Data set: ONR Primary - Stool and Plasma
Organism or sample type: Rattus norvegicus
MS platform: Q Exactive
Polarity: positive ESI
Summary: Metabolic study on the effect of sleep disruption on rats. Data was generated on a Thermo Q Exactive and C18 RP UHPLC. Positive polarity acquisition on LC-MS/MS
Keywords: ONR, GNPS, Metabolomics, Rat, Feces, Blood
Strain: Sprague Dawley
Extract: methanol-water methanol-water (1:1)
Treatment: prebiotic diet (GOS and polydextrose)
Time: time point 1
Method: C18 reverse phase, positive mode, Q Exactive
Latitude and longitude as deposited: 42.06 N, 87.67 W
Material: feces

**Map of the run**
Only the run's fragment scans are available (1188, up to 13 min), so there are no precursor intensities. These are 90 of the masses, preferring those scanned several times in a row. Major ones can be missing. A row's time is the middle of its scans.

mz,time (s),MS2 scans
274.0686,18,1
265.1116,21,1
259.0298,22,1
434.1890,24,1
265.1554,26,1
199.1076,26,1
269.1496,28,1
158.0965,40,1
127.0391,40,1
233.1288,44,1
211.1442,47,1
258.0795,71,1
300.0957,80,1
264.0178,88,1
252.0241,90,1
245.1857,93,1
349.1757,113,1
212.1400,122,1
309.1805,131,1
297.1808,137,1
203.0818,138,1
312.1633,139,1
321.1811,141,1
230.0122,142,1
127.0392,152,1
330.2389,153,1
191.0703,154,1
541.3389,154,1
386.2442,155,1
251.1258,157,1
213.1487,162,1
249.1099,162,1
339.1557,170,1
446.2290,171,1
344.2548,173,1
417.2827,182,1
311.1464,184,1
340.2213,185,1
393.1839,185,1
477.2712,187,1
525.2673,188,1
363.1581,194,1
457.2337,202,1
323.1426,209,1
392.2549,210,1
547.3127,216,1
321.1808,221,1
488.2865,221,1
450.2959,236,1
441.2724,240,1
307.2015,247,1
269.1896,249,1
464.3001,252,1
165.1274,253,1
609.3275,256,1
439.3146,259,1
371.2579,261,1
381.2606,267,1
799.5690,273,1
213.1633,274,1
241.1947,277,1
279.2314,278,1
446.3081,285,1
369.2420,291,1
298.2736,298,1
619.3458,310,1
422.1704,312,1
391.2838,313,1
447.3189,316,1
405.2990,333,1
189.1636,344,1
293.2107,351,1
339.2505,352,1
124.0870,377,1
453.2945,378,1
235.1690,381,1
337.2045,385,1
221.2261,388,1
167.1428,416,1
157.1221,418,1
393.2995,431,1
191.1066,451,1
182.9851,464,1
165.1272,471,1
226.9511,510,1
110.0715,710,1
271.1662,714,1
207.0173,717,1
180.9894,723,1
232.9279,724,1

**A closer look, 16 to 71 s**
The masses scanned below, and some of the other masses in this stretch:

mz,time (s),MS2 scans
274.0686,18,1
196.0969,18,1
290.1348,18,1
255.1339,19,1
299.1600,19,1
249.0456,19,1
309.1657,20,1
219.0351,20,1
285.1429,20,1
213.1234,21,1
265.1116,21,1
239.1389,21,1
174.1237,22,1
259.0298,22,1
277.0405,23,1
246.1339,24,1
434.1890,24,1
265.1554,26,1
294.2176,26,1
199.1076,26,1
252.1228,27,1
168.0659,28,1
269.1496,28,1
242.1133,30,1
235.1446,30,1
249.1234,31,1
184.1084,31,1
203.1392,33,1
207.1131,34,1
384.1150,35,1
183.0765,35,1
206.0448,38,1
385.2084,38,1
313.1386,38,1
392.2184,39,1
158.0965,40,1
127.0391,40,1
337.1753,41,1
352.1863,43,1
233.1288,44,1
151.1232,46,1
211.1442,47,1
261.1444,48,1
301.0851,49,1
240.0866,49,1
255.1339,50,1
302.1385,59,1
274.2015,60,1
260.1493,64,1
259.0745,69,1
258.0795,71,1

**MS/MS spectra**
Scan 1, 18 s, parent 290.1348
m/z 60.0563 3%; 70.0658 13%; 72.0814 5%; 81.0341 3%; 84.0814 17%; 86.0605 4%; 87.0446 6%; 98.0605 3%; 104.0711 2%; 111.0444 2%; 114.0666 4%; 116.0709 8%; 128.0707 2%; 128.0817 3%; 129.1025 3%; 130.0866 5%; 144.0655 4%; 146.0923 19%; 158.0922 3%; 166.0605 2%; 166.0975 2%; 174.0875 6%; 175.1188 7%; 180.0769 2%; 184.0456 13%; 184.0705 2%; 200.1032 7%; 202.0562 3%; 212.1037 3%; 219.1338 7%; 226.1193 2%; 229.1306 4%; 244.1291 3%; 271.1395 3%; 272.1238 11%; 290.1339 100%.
Ion formula probably C11H20N3O6+. A better scan would help confirm this.
Peak formulas, by exact mass: m/z 70.0658 C4H8N+ | m/z 72.0814 C4H10N+ | m/z 81.0341 C5H5O+ | m/z 84.0814 C5H10N+ | m/z 86.0605 C4H8NO+ | m/z 87.0446 C4H7O2+ | m/z 98.0605 C5H8NO+ | m/z 104.0711 C4H10NO2+ | m/z 111.0444 C6H7O2+ | m/z 114.0666 C4H8N3O+ | m/z 116.0709 C5H10NO2+ | m/z 128.0707 C6H10NO2+ | m/z 128.0817 C5H10N3O+ | m/z 129.1025 C6H13N2O+ | m/z 130.0866 C6H12NO2+ | m/z 144.0655 C6H10NO3+ | m/z 146.0923 C5H12N3O2+ | m/z 158.0922 C6H12N3O2+ | m/z 166.0975 C8H12N3O+ | m/z 174.0875 C6H12N3O3+ | m/z 180.0769 C8H10N3O2+ | m/z 200.1032 C8H14N3O3+ (C3H6O3 lost) | m/z 212.1037 C9H14N3O3+ (C2H6O3 lost) | m/z 219.1338 C9H19N2O4+ (C2HNO2 lost) | m/z 226.1193 C10H16N3O3+ (CH2O2 + H2O lost) | m/z 244.1291 C10H18N3O4+ (CH2O2 lost) | m/z 272.1238 C11H18N3O5+ (H2O lost) | m/z 290.1339 C11H20N3O6+ (precursor)

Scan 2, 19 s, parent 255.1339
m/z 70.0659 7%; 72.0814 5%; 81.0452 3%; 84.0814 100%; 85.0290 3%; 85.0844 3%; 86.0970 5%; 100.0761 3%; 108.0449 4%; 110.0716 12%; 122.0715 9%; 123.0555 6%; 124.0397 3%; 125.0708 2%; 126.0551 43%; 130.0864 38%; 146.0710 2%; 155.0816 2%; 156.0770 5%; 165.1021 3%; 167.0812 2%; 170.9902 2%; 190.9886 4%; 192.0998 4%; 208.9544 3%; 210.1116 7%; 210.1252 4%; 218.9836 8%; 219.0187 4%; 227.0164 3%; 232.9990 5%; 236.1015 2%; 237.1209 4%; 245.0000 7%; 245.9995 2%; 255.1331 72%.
Ion C12H19N2O4+, likely [M+H]+ of C12H18N2O4; structure open. Likely class: Carboxylic acids and derivatives.
Peak formulas, by exact mass: m/z 70.0659 C4H8N+ | m/z 72.0814 C4H10N+ | m/z 84.0814 C5H10N+ | m/z 86.0970 C5H12N+ | m/z 123.0555 C6H7N2O+ | m/z 126.0551 C6H8NO2+ | m/z 130.0864 C6H12NO2+ | m/z 255.1331 C12H19N2O4+ (precursor)
Possible structures for C12H18N2O4 [M+H]+ (probability): Pyridosine, Cc1cc(=O)c(O)cn1CCCCC(N)C(=O)O 0.08 | Furosine, NC(CCCCNCC(=O)c1ccco1)C(=O)O 0.06 | something else 0.86

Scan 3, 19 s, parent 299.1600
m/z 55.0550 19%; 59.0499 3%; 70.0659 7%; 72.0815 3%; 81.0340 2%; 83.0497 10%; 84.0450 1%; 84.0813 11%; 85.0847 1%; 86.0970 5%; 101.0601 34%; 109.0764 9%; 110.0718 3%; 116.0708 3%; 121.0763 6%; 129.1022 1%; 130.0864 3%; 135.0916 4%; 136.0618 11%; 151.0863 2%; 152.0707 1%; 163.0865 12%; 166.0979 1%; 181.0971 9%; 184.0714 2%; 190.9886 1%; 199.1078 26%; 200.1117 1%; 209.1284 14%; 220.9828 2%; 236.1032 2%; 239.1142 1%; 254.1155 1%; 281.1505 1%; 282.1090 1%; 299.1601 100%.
Fragments with one fitting formula: 136.0618 C5H6N5+, 135.0916 C8H11N2+, 130.0864 C6H12NO2+, 121.0763 C7H9N2+, 116.0708 C5H10NO2+, 110.0718 C5H8N3+, 109.0764 C6H9N2+, 101.0601 C5H9O2+, 86.0970 C5H12N+, 84.0813 C5H10N+, 83.0497 C5H7O+, 81.0340 C5H5O+, 72.0815 C4H10N+, 70.0659 C4H8N+, 59.0499 C3H7O+.

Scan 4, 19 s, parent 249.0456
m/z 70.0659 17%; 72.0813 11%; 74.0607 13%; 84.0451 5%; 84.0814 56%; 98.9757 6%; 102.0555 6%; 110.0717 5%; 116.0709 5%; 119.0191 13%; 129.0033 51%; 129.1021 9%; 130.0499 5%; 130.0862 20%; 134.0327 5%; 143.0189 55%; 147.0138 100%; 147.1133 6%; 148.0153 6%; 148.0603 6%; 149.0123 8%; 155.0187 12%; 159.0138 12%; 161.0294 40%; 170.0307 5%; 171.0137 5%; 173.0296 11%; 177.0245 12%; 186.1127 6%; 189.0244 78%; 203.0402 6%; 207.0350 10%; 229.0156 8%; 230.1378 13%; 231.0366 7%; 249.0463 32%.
Neutral losses: C2H2O to 207.0350, C2H4O2 to 189.0244. Candidate ion formulas, none certain: C9H14ClN2O2S+ 0.35; C8H14N2O3PS+ 0.15.

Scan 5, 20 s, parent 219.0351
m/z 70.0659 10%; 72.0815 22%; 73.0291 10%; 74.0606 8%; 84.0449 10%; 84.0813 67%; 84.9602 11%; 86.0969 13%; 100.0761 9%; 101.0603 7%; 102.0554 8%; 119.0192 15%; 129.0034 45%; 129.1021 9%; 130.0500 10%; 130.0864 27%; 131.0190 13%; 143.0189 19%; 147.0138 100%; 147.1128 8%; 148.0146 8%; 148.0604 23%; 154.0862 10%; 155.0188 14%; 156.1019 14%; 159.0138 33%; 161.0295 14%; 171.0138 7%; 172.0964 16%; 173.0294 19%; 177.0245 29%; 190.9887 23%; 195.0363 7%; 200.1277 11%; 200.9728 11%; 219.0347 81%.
Neutral losses: C2H2O to 177.0245, CH2O2 to 173.0294, C2H4O2 to 159.0138, CH2O2 + H2O to 155.0188.

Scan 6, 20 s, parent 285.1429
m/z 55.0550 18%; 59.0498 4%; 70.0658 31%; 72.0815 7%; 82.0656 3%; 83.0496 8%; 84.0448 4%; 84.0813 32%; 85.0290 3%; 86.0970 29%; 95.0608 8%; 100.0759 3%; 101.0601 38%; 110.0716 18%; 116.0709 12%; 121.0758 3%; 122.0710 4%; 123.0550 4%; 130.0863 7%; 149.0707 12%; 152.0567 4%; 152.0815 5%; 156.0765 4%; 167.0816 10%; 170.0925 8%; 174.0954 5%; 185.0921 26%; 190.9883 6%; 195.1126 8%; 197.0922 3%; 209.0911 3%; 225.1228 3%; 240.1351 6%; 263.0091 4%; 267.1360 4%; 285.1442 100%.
Ion formula probably C13H21N2O5+.
Peak formulas, by exact mass: m/z 55.0550 C4H7+ | m/z 59.0498 C3H7O+ | m/z 70.0658 C4H8N+ | m/z 72.0815 C4H10N+ | m/z 82.0656 C5H8N+ | m/z 83.0496 C5H7O+ | m/z 84.0448 C4H6NO+ | m/z 84.0813 C5H10N+ | m/z 85.0290 C4H5O2+ | m/z 86.0970 C5H12N+ | m/z 95.0608 C5H7N2+ | m/z 100.0759 C5H10NO+ | m/z 101.0601 C5H9O2+ | m/z 116.0709 C5H10NO2+ | m/z 121.0758 C7H9N2+ | m/z 123.0550 C6H7N2O+ | m/z 130.0863 C6H12NO2+ | m/z 149.0707 C8H9N2O+ | m/z 167.0816 C8H11N2O2+ | m/z 185.0921 C8H13N2O3+ | m/z 195.1126 C10H15N2O2+ (C3H6O3 lost) | m/z 197.0922 C9H13N2O3+ (C4H8O2 lost) | m/z 285.1442 C13H21N2O5+ (precursor)

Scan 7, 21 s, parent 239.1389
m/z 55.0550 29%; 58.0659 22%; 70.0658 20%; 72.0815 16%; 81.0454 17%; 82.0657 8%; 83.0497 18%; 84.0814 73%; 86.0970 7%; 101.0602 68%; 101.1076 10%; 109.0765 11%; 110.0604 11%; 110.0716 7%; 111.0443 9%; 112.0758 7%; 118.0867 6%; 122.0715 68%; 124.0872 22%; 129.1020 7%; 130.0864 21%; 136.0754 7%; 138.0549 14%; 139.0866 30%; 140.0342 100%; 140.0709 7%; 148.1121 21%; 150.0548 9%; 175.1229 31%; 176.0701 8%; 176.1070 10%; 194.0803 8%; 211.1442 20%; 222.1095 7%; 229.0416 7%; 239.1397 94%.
Ion formula probably C12H19N2O3+.
Peak formulas, by exact mass: m/z 55.0550 C4H7+ | m/z 58.0659 C3H8N+ | m/z 70.0658 C4H8N+ | m/z 72.0815 C4H10N+ | m/z 81.0454 C4H5N2+ | m/z 82.0657 C5H8N+ | m/z 83.0497 C5H7O+ | m/z 84.0814 C5H10N+ | m/z 86.0970 C5H12N+ | m/z 101.0602 C5H9O2+ | m/z 101.1076 C5H13N2+ | m/z 109.0765 C6H9N2+ | m/z 110.0604 C6H8NO+ | m/z 111.0443 C6H7O2+ | m/z 112.0758 C6H10NO+ | m/z 118.0867 C5H12NO2+ | m/z 129.1020 C6H13N2O+ | m/z 130.0864 C6H12NO2+ | m/z 136.0754 C8H10NO+ | m/z 138.0549 C7H8NO2+ | m/z 139.0866 C7H11N2O+ | m/z 140.0342 C6H6NO3+ (C6H13N lost) | m/z 140.0709 C7H10NO2+ (C5H9NO lost) | m/z 148.1121 C10H14N+ (C2H5NO3 lost) | m/z 150.0548 C8H8NO2+ (C4H11NO lost) | m/z 175.1229 C11H15N2+ (CH2O2 + H2O lost) | m/z 176.0701 C10H10NO2+ | m/z 176.1070 C11H14NO+ (CH5NO2 lost) | m/z 211.1442 C11H19N2O2+ (CO lost) | m/z 239.1397 C12H19N2O3+ (precursor)

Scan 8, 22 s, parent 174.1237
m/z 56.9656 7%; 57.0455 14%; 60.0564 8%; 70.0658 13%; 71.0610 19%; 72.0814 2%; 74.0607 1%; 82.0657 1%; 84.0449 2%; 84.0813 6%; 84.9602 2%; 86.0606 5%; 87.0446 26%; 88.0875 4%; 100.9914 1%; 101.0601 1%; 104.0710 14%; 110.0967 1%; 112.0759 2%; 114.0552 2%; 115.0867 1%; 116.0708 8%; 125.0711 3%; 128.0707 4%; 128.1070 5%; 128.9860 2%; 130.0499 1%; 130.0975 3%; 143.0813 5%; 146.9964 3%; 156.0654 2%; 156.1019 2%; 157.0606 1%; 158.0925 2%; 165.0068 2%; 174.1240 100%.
Ion C7H16N3O2+, likely [M+H]+ of C7H15N3O2; structure open. Likely class: Carboxylic acids and derivatives.
Peak formulas, by exact mass: m/z 57.0455 C2H5N2+ | m/z 70.0658 C4H8N+ | m/z 71.0610 C3H7N2+ | m/z 72.0814 C4H10N+ | m/z 84.0449 C4H6NO+ (C3H10N2O lost) | m/z 84.0813 C5H10N+ (C2H6N2O2 lost) | m/z 86.0606 C4H8NO+ (C3H8N2O lost) | m/z 87.0446 C4H7O2+ (C3H9N3 lost) | m/z 88.0875 C3H10N3+ (C4H6O2 lost) | m/z 104.0710 C4H10NO2+ (C3H6N2 lost) | m/z 112.0759 C6H10NO+ (CH6N2O lost) | m/z 114.0552 C5H8NO2+ (C2H8N2 lost) | m/z 116.0708 C5H10NO2+ (C2H6N2 lost) | m/z 125.0711 C6H9N2O+ | m/z 128.0707 C6H10NO2+ (CH6N2 lost) | m/z 130.0975 C5H12N3O+ (C2H4O lost) | m/z 143.0813 C6H11N2O2+ (CH5N lost) | m/z 158.0925 C6H12N3O2+ (CH4 lost) | m/z 174.1240 C7H16N3O2+ (precursor)
Possible structures for C7H15N3O2 [M+H]+ (probability): CN=C(NC)NCCCC(=O)O (in silico) 0.21 | something else 0.79

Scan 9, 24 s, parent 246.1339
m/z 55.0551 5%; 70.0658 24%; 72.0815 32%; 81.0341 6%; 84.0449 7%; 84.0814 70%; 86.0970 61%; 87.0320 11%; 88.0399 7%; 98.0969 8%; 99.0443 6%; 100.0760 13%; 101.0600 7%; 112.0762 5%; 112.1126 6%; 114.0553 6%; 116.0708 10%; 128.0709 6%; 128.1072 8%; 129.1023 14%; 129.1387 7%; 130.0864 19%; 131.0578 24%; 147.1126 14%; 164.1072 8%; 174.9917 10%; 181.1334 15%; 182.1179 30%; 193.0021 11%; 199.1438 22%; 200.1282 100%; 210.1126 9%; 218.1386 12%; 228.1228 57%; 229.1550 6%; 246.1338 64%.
The ion is C11H20NO5+. Likely class: Carboxylic acids and derivatives.
Peak formulas, by exact mass: m/z 55.0551 C4H7+ | m/z 70.0658 C4H8N+ | m/z 72.0815 C4H10N+ | m/z 81.0341 C5H5O+ | m/z 84.0449 C4H6NO+ | m/z 84.0814 C5H10N+ | m/z 86.0970 C5H12N+ | m/z 88.0399 C3H6NO2+ | m/z 98.0969 C6H12N+ | m/z 99.0443 C5H7O2+ | m/z 100.0760 C5H10NO+ | m/z 101.0600 C5H9O2+ | m/z 112.0762 C6H10NO+ | m/z 112.1126 C7H14N+ | m/z 114.0553 C5H8NO2+ | m/z 116.0708 C5H10NO2+ | m/z 128.0709 C6H10NO2+ | m/z 128.1072 C7H14NO+ | m/z 130.0864 C6H12NO2+ | m/z 164.1072 C10H14NO+ | m/z 182.1179 C10H16NO2+ (CH2O2 + H2O lost) | m/z 200.1282 C10H18NO3+ (CH2O2 lost) | m/z 210.1126 C11H16NO3+ (2 H2O lost) | m/z 218.1386 C10H20NO4+ (CO lost) | m/z 228.1228 C11H18NO4+ (H2O lost) | m/z 246.1338 C11H20NO5+ (precursor)

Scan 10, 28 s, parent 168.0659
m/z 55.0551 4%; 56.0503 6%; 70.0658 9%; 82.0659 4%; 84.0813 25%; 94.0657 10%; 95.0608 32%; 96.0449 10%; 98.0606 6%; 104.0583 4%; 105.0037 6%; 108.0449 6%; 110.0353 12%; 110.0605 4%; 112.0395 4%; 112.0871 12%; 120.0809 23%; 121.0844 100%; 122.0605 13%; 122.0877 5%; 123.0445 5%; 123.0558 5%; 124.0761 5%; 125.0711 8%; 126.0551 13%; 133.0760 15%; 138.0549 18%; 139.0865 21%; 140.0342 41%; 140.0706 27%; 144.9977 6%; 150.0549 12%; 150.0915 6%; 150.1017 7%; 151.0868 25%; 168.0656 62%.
Ion formula probably C8H10NO3+.

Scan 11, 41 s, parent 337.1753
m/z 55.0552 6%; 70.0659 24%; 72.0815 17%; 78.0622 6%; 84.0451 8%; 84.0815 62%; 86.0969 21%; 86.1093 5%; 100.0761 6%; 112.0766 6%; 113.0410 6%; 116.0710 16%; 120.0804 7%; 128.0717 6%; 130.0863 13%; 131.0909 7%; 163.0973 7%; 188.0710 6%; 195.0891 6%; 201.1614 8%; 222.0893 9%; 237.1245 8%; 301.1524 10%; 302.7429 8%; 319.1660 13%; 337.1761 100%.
Ion formula probably C17H25N2O5+.
Peak formulas, by exact mass: m/z 55.0552 C4H7+ | m/z 70.0659 C4H8N+ | m/z 72.0815 C4H10N+ | m/z 84.0451 C4H6NO+ | m/z 84.0815 C5H10N+ | m/z 86.0969 C5H12N+ | m/z 100.0761 C5H10NO+ | m/z 112.0766 C6H10NO+ | m/z 116.0710 C5H10NO2+ | m/z 120.0804 C8H10N+ | m/z 128.0717 C6H10NO2+ | m/z 130.0863 C6H12NO2+ | m/z 163.0973 C7H15O4+ | m/z 188.0710 C11H10NO2+ | m/z 195.0891 C10H13NO3+• | m/z 222.0893 C12H14O4+• | m/z 237.1245 C12H17N2O3+ | m/z 319.1660 C17H23N2O4+ (H2O lost) | m/z 337.1761 C17H25N2O5+ (precursor)

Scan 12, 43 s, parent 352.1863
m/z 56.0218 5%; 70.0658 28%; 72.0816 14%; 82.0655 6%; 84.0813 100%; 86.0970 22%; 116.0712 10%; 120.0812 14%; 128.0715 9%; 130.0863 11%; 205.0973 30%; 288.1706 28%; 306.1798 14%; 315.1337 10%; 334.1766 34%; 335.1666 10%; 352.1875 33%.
The ion is C17H26N3O5+. Likely class: Carboxylic acids and derivatives.
Peak formulas, by exact mass: m/z 70.0658 C4H8N+ | m/z 72.0816 C4H10N+ | m/z 82.0655 C5H8N+ | m/z 84.0813 C5H10N+ | m/z 86.0970 C5H12N+ | m/z 116.0712 C5H10NO2+ | m/z 120.0812 C8H10N+ | m/z 128.0715 C6H10NO2+ | m/z 130.0863 C6H12NO2+ | m/z 205.0973 C11H13N2O2+ | m/z 288.1706 C16H22N3O2+ (CH2O2 + H2O lost) | m/z 334.1766 C17H24N3O4+ (H2O lost) | m/z 352.1875 C17H26N3O5+ (precursor)

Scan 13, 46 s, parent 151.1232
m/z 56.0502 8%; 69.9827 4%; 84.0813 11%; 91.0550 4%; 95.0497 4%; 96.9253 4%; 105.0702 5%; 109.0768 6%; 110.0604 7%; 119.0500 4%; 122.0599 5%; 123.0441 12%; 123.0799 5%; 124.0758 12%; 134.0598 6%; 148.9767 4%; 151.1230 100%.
Ion formula probably C9H15N2+. A better scan would help confirm this.

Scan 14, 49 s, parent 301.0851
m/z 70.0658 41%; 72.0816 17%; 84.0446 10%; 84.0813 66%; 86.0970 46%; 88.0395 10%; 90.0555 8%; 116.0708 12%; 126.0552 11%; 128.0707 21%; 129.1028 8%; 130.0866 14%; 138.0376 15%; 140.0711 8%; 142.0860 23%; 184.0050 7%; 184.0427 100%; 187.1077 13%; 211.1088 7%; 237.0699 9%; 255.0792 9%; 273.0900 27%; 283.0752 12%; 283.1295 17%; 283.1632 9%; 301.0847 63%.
Ion C12H17N2O5S+, likely [M+H]+ of C12H16N2O5S; structure open.
Peak formulas, by exact mass: m/z 70.0658 C4H8N+ | m/z 72.0816 C4H10N+ | m/z 84.0446 C4H6NO+ | m/z 84.0813 C5H10N+ | m/z 86.0970 C5H12N+ | m/z 88.0395 C3H6NO2+ | m/z 90.0555 C3H8NO2+ | m/z 116.0708 C5H10NO2+ | m/z 126.0552 C6H8NO2+ | m/z 128.0707 C6H10NO2+ | m/z 129.1028 C6H13N2O+ | m/z 130.0866 C6H12NO2+ | m/z 138.0376 C7H8NS+ | m/z 140.0711 C7H10NO2+ | m/z 142.0860 C7H12NO2+ | m/z 184.0427 C8H10NO2S+ | m/z 187.1077 C8H15N2O3+ | m/z 211.1088 C10H15N2O3+ (C2H2O2S lost) | m/z 237.0699 C11H13N2O2S+ (CH2O2 + H2O lost) | m/z 255.0792 C11H15N2O3S+ (CH2O2 lost) | m/z 273.0900 C11H17N2O4S+ (CO lost) | m/z 283.0752 C12H15N2O4S+ (H2O lost) | m/z 301.0847 C12H17N2O5S+ (precursor)

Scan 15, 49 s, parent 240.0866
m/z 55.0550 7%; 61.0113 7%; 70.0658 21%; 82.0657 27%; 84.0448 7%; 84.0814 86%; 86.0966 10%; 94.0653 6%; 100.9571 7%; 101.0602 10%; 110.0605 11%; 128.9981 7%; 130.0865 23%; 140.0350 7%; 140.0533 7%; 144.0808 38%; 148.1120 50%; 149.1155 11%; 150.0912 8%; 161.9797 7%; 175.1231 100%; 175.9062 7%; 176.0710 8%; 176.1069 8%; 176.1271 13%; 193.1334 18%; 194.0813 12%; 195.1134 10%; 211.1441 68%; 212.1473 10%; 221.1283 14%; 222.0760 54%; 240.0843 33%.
Ion formula probably C11H14NO5+.
Peak formulas, by exact mass: m/z 55.0550 C4H7+ | m/z 70.0658 C4H8N+ | m/z 82.0657 C5H8N+ | m/z 84.0448 C4H6NO+ | m/z 84.0814 C5H10N+ | m/z 94.0653 C6H8N+ | m/z 101.0602 C5H9O2+ | m/z 110.0605 C6H8NO+ | m/z 140.0350 C6H6NO3+ | m/z 144.0808 C10H10N+ (CH4O5 lost) | m/z 150.0912 C9H12NO+ (C2H2O4 lost) | m/z 176.0710 C10H10NO2+ (CH2O2 + H2O lost) | m/z 194.0813 C10H12NO3+ (CH2O2 lost) | m/z 222.0760 C11H12NO4+ (H2O lost) | m/z 240.0843 C11H14NO5+ (precursor)

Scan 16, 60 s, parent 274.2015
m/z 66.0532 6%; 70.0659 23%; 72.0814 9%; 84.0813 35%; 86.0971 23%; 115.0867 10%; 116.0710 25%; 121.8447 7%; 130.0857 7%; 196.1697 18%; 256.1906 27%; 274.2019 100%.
Ion C14H28NO4+, likely [M+H]+ of C14H27NO4; structure open.
Peak formulas, by exact mass: m/z 70.0659 C4H8N+ | m/z 72.0814 C4H10N+ | m/z 84.0813 C5H10N+ | m/z 86.0971 C5H12N+ | m/z 116.0710 C5H10NO2+ | m/z 130.0857 C6H12NO2+ | m/z 196.1697 C12H22NO+ (C2H6O3 lost) | m/z 256.1906 C14H26NO3+ (H2O lost) | m/z 274.2019 C14H28NO4+ (precursor)
Possible structures for C14H27NO4 [M+H]+ (probability): 2-(nonylamino)pentanedioic acid, CCCCCCCCCNC(CCC(=O)O)C(=O)O 0.12 | CC1NC(CCCCCC(O)CC(=O)O)CCC1O (in silico) 0.04 | something else 0.84

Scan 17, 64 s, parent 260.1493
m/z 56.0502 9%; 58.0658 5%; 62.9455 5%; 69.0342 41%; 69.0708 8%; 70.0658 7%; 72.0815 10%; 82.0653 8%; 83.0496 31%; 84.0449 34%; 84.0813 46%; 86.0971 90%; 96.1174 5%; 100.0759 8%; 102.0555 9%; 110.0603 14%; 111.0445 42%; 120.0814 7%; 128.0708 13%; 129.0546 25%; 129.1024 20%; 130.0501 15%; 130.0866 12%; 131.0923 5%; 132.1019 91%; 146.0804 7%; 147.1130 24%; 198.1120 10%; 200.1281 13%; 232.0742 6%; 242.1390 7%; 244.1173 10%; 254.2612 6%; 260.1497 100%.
Ion formula probably C12H22NO5+. Likely class: Carboxylic acids and derivatives.
Peak formulas, by exact mass: m/z 56.0502 C3H6N+ | m/z 58.0658 C3H8N+ | m/z 69.0342 C4H5O+ | m/z 69.0708 C5H9+ | m/z 70.0658 C4H8N+ | m/z 72.0815 C4H10N+ | m/z 82.0653 C5H8N+ | m/z 83.0496 C5H7O+ | m/z 84.0449 C4H6NO+ | m/z 84.0813 C5H10N+ | m/z 86.0971 C5H12N+ | m/z 100.0759 C5H10NO+ | m/z 102.0555 C4H8NO2+ | m/z 110.0603 C6H8NO+ | m/z 111.0445 C6H7O2+ | m/z 120.0814 C8H10N+ | m/z 128.0708 C6H10NO2+ | m/z 129.0546 C6H9O3+ | m/z 130.0501 C5H8NO3+ | m/z 130.0866 C6H12NO2+ | m/z 132.1019 C6H14NO2+ | m/z 198.1120 C10H16NO3+ (C2H6O2 lost) | m/z 200.1281 C10H18NO3+ (C2H4O2 lost) | m/z 242.1390 C12H20NO4+ (H2O lost) | m/z 260.1497 C12H22NO5+ (precursor)

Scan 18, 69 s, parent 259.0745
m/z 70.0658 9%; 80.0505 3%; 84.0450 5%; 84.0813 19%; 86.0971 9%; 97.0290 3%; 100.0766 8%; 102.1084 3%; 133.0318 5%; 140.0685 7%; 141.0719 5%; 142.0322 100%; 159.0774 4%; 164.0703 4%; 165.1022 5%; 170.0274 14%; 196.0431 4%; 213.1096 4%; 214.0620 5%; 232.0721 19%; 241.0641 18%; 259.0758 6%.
The ion is C10H15N2O4S+. Likely class: Carboxylic acids and derivatives.
Peak formulas, by exact mass: m/z 70.0658 C4H8N+ | m/z 84.0450 C4H6NO+ | m/z 84.0813 C5H10N+ | m/z 86.0971 C5H12N+ | m/z 100.0766 C5H10NO+ | m/z 133.0318 C5H9O2S+ | m/z 142.0322 C6H8NOS+ | m/z 164.0703 C9H10NO2+ (CH5NO2S lost) | m/z 165.1022 C9H13N2O+ (CH2O3S lost) | m/z 170.0274 C7H8NO2S+ (C3H7NO2 lost) | m/z 196.0431 C9H10NO2S+ (CH5NO2 lost) | m/z 241.0641 C10H13N2O3S+ (H2O lost) | m/z 259.0758 C10H15N2O4S+ (precursor)

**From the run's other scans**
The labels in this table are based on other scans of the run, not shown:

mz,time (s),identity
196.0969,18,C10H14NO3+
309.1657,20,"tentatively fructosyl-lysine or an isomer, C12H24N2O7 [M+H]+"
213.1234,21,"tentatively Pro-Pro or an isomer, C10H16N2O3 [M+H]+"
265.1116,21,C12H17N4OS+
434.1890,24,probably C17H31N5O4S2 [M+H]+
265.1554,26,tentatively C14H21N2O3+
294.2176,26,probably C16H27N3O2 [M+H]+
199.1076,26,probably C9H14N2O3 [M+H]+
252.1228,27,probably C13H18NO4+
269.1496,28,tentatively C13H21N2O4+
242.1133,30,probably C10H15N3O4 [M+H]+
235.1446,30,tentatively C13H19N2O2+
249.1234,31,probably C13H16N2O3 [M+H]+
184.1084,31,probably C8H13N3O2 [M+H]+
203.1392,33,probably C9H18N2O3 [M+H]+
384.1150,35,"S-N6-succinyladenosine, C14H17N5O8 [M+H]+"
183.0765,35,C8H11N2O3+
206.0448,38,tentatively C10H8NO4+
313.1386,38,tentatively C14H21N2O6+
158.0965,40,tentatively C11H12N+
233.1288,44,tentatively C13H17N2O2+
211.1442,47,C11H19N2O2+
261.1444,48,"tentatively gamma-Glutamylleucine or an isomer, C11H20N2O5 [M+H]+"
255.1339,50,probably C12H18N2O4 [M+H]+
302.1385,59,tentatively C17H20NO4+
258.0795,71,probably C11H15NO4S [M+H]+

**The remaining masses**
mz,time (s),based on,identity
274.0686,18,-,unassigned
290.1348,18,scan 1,tentatively C11H20N3O6+
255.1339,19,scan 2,probably C12H18N2O4 [M+H]+
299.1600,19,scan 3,unassigned
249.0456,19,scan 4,unassigned
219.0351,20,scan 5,unassigned
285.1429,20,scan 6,tentatively C13H21N2O5+
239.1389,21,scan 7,tentatively C12H19N2O3+
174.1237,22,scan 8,probably C7H15N3O2 [M+H]+
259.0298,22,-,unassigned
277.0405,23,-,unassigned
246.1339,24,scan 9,C11H20NO5+
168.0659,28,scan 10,tentatively C8H10NO3+
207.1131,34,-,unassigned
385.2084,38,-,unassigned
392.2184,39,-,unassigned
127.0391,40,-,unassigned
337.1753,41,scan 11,tentatively C17H25N2O5+
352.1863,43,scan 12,C17H26N3O5+
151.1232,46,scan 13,tentatively C9H15N2+
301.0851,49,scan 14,probably C12H16N2O5S [M+H]+
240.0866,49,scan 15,tentatively C11H14NO5+
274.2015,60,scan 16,probably C14H27NO4 [M+H]+
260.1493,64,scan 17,tentatively C12H22NO5+
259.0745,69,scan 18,C10H15N2O4S+